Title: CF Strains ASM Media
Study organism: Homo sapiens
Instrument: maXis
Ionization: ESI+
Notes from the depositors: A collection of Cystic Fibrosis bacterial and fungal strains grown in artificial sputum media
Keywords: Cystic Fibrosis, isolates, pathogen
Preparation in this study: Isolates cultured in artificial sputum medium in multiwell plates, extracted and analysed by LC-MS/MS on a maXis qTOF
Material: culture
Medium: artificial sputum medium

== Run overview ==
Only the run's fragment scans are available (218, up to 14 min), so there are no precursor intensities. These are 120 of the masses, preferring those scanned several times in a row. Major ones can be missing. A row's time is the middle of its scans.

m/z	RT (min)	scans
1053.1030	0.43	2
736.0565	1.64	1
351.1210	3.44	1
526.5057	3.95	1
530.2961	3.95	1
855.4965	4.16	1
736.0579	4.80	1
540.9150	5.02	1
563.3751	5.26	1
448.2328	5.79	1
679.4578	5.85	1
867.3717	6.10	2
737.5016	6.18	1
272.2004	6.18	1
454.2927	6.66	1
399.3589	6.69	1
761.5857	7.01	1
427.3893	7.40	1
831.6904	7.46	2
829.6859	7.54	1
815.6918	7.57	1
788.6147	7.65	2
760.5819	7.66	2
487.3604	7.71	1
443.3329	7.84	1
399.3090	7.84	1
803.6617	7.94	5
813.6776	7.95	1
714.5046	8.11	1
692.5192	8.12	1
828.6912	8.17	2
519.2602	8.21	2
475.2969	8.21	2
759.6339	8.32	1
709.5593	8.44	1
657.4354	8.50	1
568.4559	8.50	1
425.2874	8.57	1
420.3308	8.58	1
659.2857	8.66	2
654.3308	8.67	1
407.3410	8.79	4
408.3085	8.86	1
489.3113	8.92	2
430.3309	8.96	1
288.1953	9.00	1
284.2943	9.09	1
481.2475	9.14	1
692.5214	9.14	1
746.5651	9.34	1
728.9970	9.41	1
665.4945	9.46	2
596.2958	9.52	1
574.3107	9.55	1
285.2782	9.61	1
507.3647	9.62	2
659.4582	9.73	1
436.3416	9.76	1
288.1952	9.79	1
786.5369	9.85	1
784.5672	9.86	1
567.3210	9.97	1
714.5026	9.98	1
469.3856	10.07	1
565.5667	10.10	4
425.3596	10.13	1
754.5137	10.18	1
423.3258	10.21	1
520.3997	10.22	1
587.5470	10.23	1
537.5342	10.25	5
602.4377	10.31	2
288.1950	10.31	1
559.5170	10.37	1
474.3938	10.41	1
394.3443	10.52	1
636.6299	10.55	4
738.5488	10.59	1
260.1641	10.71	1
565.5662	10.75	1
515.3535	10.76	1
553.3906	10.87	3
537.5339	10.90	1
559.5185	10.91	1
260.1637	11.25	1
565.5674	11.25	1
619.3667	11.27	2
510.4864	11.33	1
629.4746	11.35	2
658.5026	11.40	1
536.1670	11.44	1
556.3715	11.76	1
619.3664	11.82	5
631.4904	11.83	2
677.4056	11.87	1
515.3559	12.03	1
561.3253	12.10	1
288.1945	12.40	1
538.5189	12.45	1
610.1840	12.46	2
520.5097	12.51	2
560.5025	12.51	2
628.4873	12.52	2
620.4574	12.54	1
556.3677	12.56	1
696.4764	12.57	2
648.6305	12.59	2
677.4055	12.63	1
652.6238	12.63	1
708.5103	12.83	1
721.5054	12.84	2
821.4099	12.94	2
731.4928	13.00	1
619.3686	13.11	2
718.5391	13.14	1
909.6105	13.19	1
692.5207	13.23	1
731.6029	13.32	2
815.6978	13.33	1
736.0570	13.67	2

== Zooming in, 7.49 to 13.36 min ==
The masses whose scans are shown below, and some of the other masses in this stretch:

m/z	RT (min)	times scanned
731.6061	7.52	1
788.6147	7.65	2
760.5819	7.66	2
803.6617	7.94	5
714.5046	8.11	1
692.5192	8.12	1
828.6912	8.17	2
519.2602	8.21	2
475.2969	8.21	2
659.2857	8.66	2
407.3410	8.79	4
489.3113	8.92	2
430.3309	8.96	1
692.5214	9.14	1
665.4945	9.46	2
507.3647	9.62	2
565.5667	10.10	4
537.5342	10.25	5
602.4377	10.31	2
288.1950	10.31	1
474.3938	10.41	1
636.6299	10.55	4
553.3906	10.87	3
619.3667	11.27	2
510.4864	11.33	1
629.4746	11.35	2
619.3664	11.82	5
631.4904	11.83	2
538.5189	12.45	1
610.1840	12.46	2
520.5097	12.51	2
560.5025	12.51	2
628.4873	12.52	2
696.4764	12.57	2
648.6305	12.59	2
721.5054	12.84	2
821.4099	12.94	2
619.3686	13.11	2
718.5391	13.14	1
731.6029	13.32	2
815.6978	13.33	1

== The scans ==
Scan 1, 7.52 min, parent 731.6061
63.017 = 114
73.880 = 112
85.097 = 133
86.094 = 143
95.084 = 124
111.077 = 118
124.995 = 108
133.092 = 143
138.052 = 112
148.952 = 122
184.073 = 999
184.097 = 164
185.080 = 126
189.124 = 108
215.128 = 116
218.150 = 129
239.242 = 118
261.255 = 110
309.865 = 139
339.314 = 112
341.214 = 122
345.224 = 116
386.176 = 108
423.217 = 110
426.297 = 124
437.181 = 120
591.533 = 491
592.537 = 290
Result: sphingomyelin; SM 36:1;O2; C41H83N2O6P; [M+H]+. Sum composition; the individual chains are not resolved.
Assigned peaks: 95.084: C7H11+; 184.073: C5H15NO4P+; 184.097: C9H14NO3+; 189.124: C8H17N2O3+; 261.255: C14H33N2O2+; 426.297: C20H45NO6P+

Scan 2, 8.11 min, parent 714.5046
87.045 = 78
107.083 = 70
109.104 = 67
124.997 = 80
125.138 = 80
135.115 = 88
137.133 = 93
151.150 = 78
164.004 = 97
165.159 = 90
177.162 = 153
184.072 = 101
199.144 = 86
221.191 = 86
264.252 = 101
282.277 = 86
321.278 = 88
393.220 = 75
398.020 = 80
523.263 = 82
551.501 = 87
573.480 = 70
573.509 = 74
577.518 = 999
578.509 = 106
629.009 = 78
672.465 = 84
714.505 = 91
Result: The ion is C37H74NNaO8P+. Likely class: Glycerophospholipids. Another ion of the same compound would help confirm this.
Assigned peaks: 87.045: C4H7O2+; 137.133: C10H17+; 221.191: C15H25O+; 282.277: C18H36NO+; 577.518: C35H70NaO4+ (loss of C2H4NO4P); 714.505: C37H74NNaO8P+ (precursor)

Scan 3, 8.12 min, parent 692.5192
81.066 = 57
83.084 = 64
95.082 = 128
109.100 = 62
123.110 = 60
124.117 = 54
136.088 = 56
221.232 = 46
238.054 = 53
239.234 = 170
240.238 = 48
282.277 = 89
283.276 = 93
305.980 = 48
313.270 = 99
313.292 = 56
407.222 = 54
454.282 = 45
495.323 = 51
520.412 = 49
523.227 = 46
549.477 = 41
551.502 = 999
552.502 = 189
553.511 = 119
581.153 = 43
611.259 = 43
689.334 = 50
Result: Lipid: PE 32:0 (C37H74NO8P, [M+H]+). Sum composition; the individual chains are not resolved.
Assigned peaks: 109.100: C8H13+; 282.277: C18H36NO+; 407.222: C19H36O7P+; 520.412: C28H59NO5P+ (loss of C9H16O3); 551.502: C35H67O4+ (loss of C2H8NO4P); 552.502: C34H66NO4+ (loss of C3H9O4P)

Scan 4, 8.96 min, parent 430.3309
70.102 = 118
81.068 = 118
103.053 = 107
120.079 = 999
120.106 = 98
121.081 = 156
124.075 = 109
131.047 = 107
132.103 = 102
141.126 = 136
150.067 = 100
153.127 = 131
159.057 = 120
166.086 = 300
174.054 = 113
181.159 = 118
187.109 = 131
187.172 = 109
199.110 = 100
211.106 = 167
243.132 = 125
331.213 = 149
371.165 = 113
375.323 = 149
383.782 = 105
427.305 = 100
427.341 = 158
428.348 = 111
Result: The ion is C27H44NO3+.
Assigned peaks: 124.075: C7H10NO+; 132.103: C6H14NO2+; 141.126: C9H17O+; 153.127: C10H17O+; 166.086: C9H12NO2+; 174.054: C10H8NO2+; 181.159: C12H21O+; 199.110: C14H15O+; 375.323: C25H43O2+ (loss of C2HNO)

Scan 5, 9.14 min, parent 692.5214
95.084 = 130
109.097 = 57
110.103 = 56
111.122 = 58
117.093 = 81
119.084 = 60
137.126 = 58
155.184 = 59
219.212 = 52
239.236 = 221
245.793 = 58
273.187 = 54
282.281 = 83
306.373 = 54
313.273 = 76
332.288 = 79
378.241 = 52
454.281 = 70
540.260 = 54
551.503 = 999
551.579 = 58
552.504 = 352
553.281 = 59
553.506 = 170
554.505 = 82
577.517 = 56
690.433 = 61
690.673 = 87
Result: Lipid: PE 32:0 (C37H74NO8P, [M+H]+). Only the total of carbons and double bonds is known.
Assigned peaks: 219.212: C16H27+; 239.236: C16H31O+; 273.187: C18H25O2+; 282.281: C18H36NO+; 313.273: C19H37O3+; 551.503: C35H67O4+ (loss of C2H8NO4P)

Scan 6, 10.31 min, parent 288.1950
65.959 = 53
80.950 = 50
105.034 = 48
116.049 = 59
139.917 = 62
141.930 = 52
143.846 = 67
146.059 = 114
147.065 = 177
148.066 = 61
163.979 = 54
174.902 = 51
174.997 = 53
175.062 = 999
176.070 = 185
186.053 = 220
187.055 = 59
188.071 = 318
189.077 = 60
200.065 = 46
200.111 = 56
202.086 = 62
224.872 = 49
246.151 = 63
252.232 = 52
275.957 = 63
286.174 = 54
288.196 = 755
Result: The ion is C18H26NO2+. Likely class: Quinolines and derivatives.
Assigned peaks: 105.034: C7H5O+ (loss of C11H21NO); 116.049: C8H6N+ (loss of C10H20O2); 146.059: C9H8NO+ (loss of C9H18O); 176.070: C10H10NO2+ (loss of C8H16); 188.071: C11H10NO2+ (loss of C7H16); 202.086: C12H12NO2+ (loss of C6H14); 246.151: C15H20NO2+ (loss of C3H6); 288.196: C18H26NO2+ (precursor)

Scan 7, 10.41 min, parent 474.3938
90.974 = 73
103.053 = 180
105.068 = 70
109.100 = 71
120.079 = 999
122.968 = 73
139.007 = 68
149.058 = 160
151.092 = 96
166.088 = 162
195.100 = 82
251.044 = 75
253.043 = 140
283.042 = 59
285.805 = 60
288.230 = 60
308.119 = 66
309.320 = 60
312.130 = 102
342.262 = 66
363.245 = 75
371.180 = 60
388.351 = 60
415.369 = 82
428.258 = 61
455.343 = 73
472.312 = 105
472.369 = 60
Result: The ion is C30H52NO3+. Likely class: Carboxylic acids and derivatives.
Assigned peaks: 109.100: C8H13+; 195.100: C11H15O3+

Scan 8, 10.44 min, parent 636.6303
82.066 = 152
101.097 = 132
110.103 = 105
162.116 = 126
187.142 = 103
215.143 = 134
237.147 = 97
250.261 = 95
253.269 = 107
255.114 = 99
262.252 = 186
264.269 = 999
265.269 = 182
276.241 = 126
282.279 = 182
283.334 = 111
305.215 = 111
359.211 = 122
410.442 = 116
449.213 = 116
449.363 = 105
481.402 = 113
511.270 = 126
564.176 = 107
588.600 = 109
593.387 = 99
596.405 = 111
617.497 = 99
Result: The fragments point to ceramide: Cer 18:1;O2/23:0, C41H81NO3, [M+H]+. Double-bond positions are not determined.
Assigned peaks: 82.066: C5H8N+; 101.097: C6H13O+; 262.252: C18H32N+; 264.269: C18H34N+; 282.279: C18H36NO+; 283.334: C20H43+

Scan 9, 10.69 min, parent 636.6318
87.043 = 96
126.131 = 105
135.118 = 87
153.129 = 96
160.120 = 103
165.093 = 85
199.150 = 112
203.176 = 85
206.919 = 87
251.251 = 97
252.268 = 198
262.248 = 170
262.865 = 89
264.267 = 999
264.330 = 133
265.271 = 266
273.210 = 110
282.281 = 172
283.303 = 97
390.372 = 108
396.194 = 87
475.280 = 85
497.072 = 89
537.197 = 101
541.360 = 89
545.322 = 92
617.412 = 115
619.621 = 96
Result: ceramide; Cer 18:1;O2/23:0; C41H81NO3; [M+H]+.
Assigned peaks: 87.043: C4H7O2+; 135.118: C10H15+; 199.150: C15H19+; 252.268: C17H34N+; 264.267: C18H34N+; 282.281: C18H36NO+

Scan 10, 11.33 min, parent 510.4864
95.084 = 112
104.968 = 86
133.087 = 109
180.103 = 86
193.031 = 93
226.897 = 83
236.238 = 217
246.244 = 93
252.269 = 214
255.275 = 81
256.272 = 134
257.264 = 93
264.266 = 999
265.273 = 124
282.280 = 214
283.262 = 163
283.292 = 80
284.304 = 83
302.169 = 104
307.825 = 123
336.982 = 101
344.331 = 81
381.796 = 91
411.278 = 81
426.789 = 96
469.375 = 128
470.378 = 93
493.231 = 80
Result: The fragments point to ceramide: Cer 18:1;O2/14:0, C32H63NO3, [M+H]+. Double-bond positions are not determined.
Assigned peaks: 95.084: C7H11+; 236.238: C16H30N+; 246.244: C14H32NO2+; 252.269: C17H34N+; 282.280: C18H36NO+; 283.262: C18H35O2+

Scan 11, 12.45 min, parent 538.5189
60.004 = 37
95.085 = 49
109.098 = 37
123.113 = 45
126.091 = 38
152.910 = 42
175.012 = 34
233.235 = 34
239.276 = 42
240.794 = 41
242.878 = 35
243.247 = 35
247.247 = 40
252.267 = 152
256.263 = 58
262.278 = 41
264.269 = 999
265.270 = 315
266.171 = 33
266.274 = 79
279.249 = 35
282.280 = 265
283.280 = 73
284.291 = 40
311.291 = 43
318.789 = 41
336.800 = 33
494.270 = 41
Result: ceramide; Cer 18:1;O2/16:0; C34H67NO3; [M+H]+. Double-bond positions are not determined.
Assigned peaks: 95.085: C7H11+; 252.267: C17H34N+; 256.263: C16H34NO+; 264.269: C18H34N+; 282.280: C18H36NO+

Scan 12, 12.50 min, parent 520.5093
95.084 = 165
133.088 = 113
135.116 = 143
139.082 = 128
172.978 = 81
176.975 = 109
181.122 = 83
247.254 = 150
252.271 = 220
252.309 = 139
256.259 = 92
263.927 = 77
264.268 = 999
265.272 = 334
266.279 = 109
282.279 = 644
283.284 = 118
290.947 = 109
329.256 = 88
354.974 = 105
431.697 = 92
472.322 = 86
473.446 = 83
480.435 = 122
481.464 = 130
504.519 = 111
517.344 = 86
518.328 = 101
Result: Comes out with scan 11, and the two masses fit one molecule, C34H67NO3, as [M+H]+ there and [M+H-H2O]+ here. Fragments are those of a ceramide. Mass fits Cer 18:1;O2/16:0, C34H67NO3, as [M+H-H2O]+.
Assigned peaks: 135.116: C10H15+; 181.122: C11H17O2+; 252.271: C17H34N+; 264.268: C18H34N+; 282.279: C18H36NO+

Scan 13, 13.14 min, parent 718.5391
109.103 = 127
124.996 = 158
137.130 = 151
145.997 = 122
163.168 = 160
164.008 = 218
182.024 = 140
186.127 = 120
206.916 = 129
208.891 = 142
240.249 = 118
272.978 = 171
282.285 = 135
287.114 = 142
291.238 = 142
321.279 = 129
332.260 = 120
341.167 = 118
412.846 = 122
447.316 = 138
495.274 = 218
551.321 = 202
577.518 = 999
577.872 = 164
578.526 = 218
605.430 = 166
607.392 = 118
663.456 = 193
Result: Fragments are those of a phosphatidylethanolamine. Mass fits PE 34:1, C39H76NO8P, as [M+H]+. Sum composition; the individual chains are not resolved.
Assigned peaks: 109.103: C8H13+; 186.127: C13H16N+; 321.279: C21H37O2+; 332.260: C21H34NO2+; 577.518: C37H69O4+ (loss of C2H8NO4P); 578.526: C33H73NO4P+ (loss of C6H4O4); 605.430: C36H62O5P+

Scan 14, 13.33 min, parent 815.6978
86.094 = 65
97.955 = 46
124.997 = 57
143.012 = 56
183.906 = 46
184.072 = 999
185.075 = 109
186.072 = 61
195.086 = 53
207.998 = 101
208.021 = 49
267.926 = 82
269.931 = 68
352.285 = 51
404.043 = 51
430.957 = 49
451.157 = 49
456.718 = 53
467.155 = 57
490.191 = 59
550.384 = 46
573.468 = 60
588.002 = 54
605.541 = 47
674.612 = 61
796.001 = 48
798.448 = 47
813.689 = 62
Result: SM 42:1;O2, C47H95N2O6P, [M+H]+; sphingomyelin by its class-specific fragments.
Assigned peaks: 124.997: C4HN2O3+; 184.072: C5H15NO4P+; 352.285: C21H38NO3+; 573.468: C33H66O5P+; 605.541: C34H74N2O4P+

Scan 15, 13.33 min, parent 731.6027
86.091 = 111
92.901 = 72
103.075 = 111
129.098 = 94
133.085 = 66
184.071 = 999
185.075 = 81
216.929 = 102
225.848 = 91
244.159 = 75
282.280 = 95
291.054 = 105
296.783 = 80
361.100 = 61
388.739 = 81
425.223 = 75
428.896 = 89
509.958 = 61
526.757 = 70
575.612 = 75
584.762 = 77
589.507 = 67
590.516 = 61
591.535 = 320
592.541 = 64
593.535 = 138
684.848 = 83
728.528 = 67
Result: Level 3: SM 36:1;O2 | C41H83N2O6P | [M+H]+. Sum composition; the individual chains are not resolved.
Assigned peaks: 103.075: C5H11O2+; 282.280: C18H36NO+; 575.612: C40H79O+ (loss of CH5N2O5P); 593.535: C33H74N2O4P+ (loss of C8H10O2)

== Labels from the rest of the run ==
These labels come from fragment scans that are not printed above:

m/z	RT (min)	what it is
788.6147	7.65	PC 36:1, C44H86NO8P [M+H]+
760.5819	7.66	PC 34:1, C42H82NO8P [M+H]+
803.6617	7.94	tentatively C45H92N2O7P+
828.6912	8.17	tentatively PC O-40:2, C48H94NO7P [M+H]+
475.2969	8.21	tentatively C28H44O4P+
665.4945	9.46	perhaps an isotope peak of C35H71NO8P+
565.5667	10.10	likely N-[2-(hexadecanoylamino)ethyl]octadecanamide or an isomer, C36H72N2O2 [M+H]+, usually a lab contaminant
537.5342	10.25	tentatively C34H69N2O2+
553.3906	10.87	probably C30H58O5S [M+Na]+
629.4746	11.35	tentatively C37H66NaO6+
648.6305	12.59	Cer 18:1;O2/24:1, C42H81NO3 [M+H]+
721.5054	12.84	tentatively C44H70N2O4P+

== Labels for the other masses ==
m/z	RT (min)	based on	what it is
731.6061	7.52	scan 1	SM 36:1;O2, C41H83N2O6P [M+H]+
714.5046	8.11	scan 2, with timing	probably [M+Na]+ of the molecule that gives 692.5192 (PE 32:0)
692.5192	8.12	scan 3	PE 32:0, C37H74NO8P [M+H]+
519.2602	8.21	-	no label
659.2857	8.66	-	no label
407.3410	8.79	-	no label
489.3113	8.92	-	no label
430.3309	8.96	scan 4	C27H44NO3+
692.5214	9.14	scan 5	PE 32:0, C37H74NO8P [M+H]+
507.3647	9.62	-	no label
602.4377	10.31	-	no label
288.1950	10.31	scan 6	C18H26NO2+
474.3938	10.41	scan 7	C30H52NO3+
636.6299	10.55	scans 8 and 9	Cer 18:1;O2/23:0, C41H81NO3 [M+H]+
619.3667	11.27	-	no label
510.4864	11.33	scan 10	Cer 18:1;O2/14:0, C32H63NO3 [M+H]+
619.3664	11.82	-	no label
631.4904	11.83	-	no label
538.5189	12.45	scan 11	Cer 18:1;O2/16:0, C34H67NO3 [M+H]+
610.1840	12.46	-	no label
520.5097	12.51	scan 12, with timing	probably [M+H-H2O]+ of the molecule that gives 538.5189 (Cer 18:1;O2/16:0)
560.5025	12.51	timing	probably [M+Na]+ of the molecule that gives 538.5189 (Cer 18:1;O2/16:0)
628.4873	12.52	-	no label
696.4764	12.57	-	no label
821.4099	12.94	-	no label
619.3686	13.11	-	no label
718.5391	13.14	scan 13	PE 34:1, C39H76NO8P [M+H]+
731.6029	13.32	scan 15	SM 36:1;O2, C41H83N2O6P [M+H]+
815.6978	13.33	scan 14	SM 42:1;O2, C47H95N2O6P [M+H]+

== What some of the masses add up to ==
- At 8.12 min, 2 masses probably come from one molecule, PE 32:0 (C37H74NO8P): 692.5192 [M+H]+ and 714.5046 [M+Na]+.
- At 12.45 min, 3 masses probably come from one molecule, Cer 18:1;O2/16:0 (C34H67NO3): 538.5189 [M+H]+, 560.5025 [M+Na]+ and 520.5097 [M+H-H2O]+.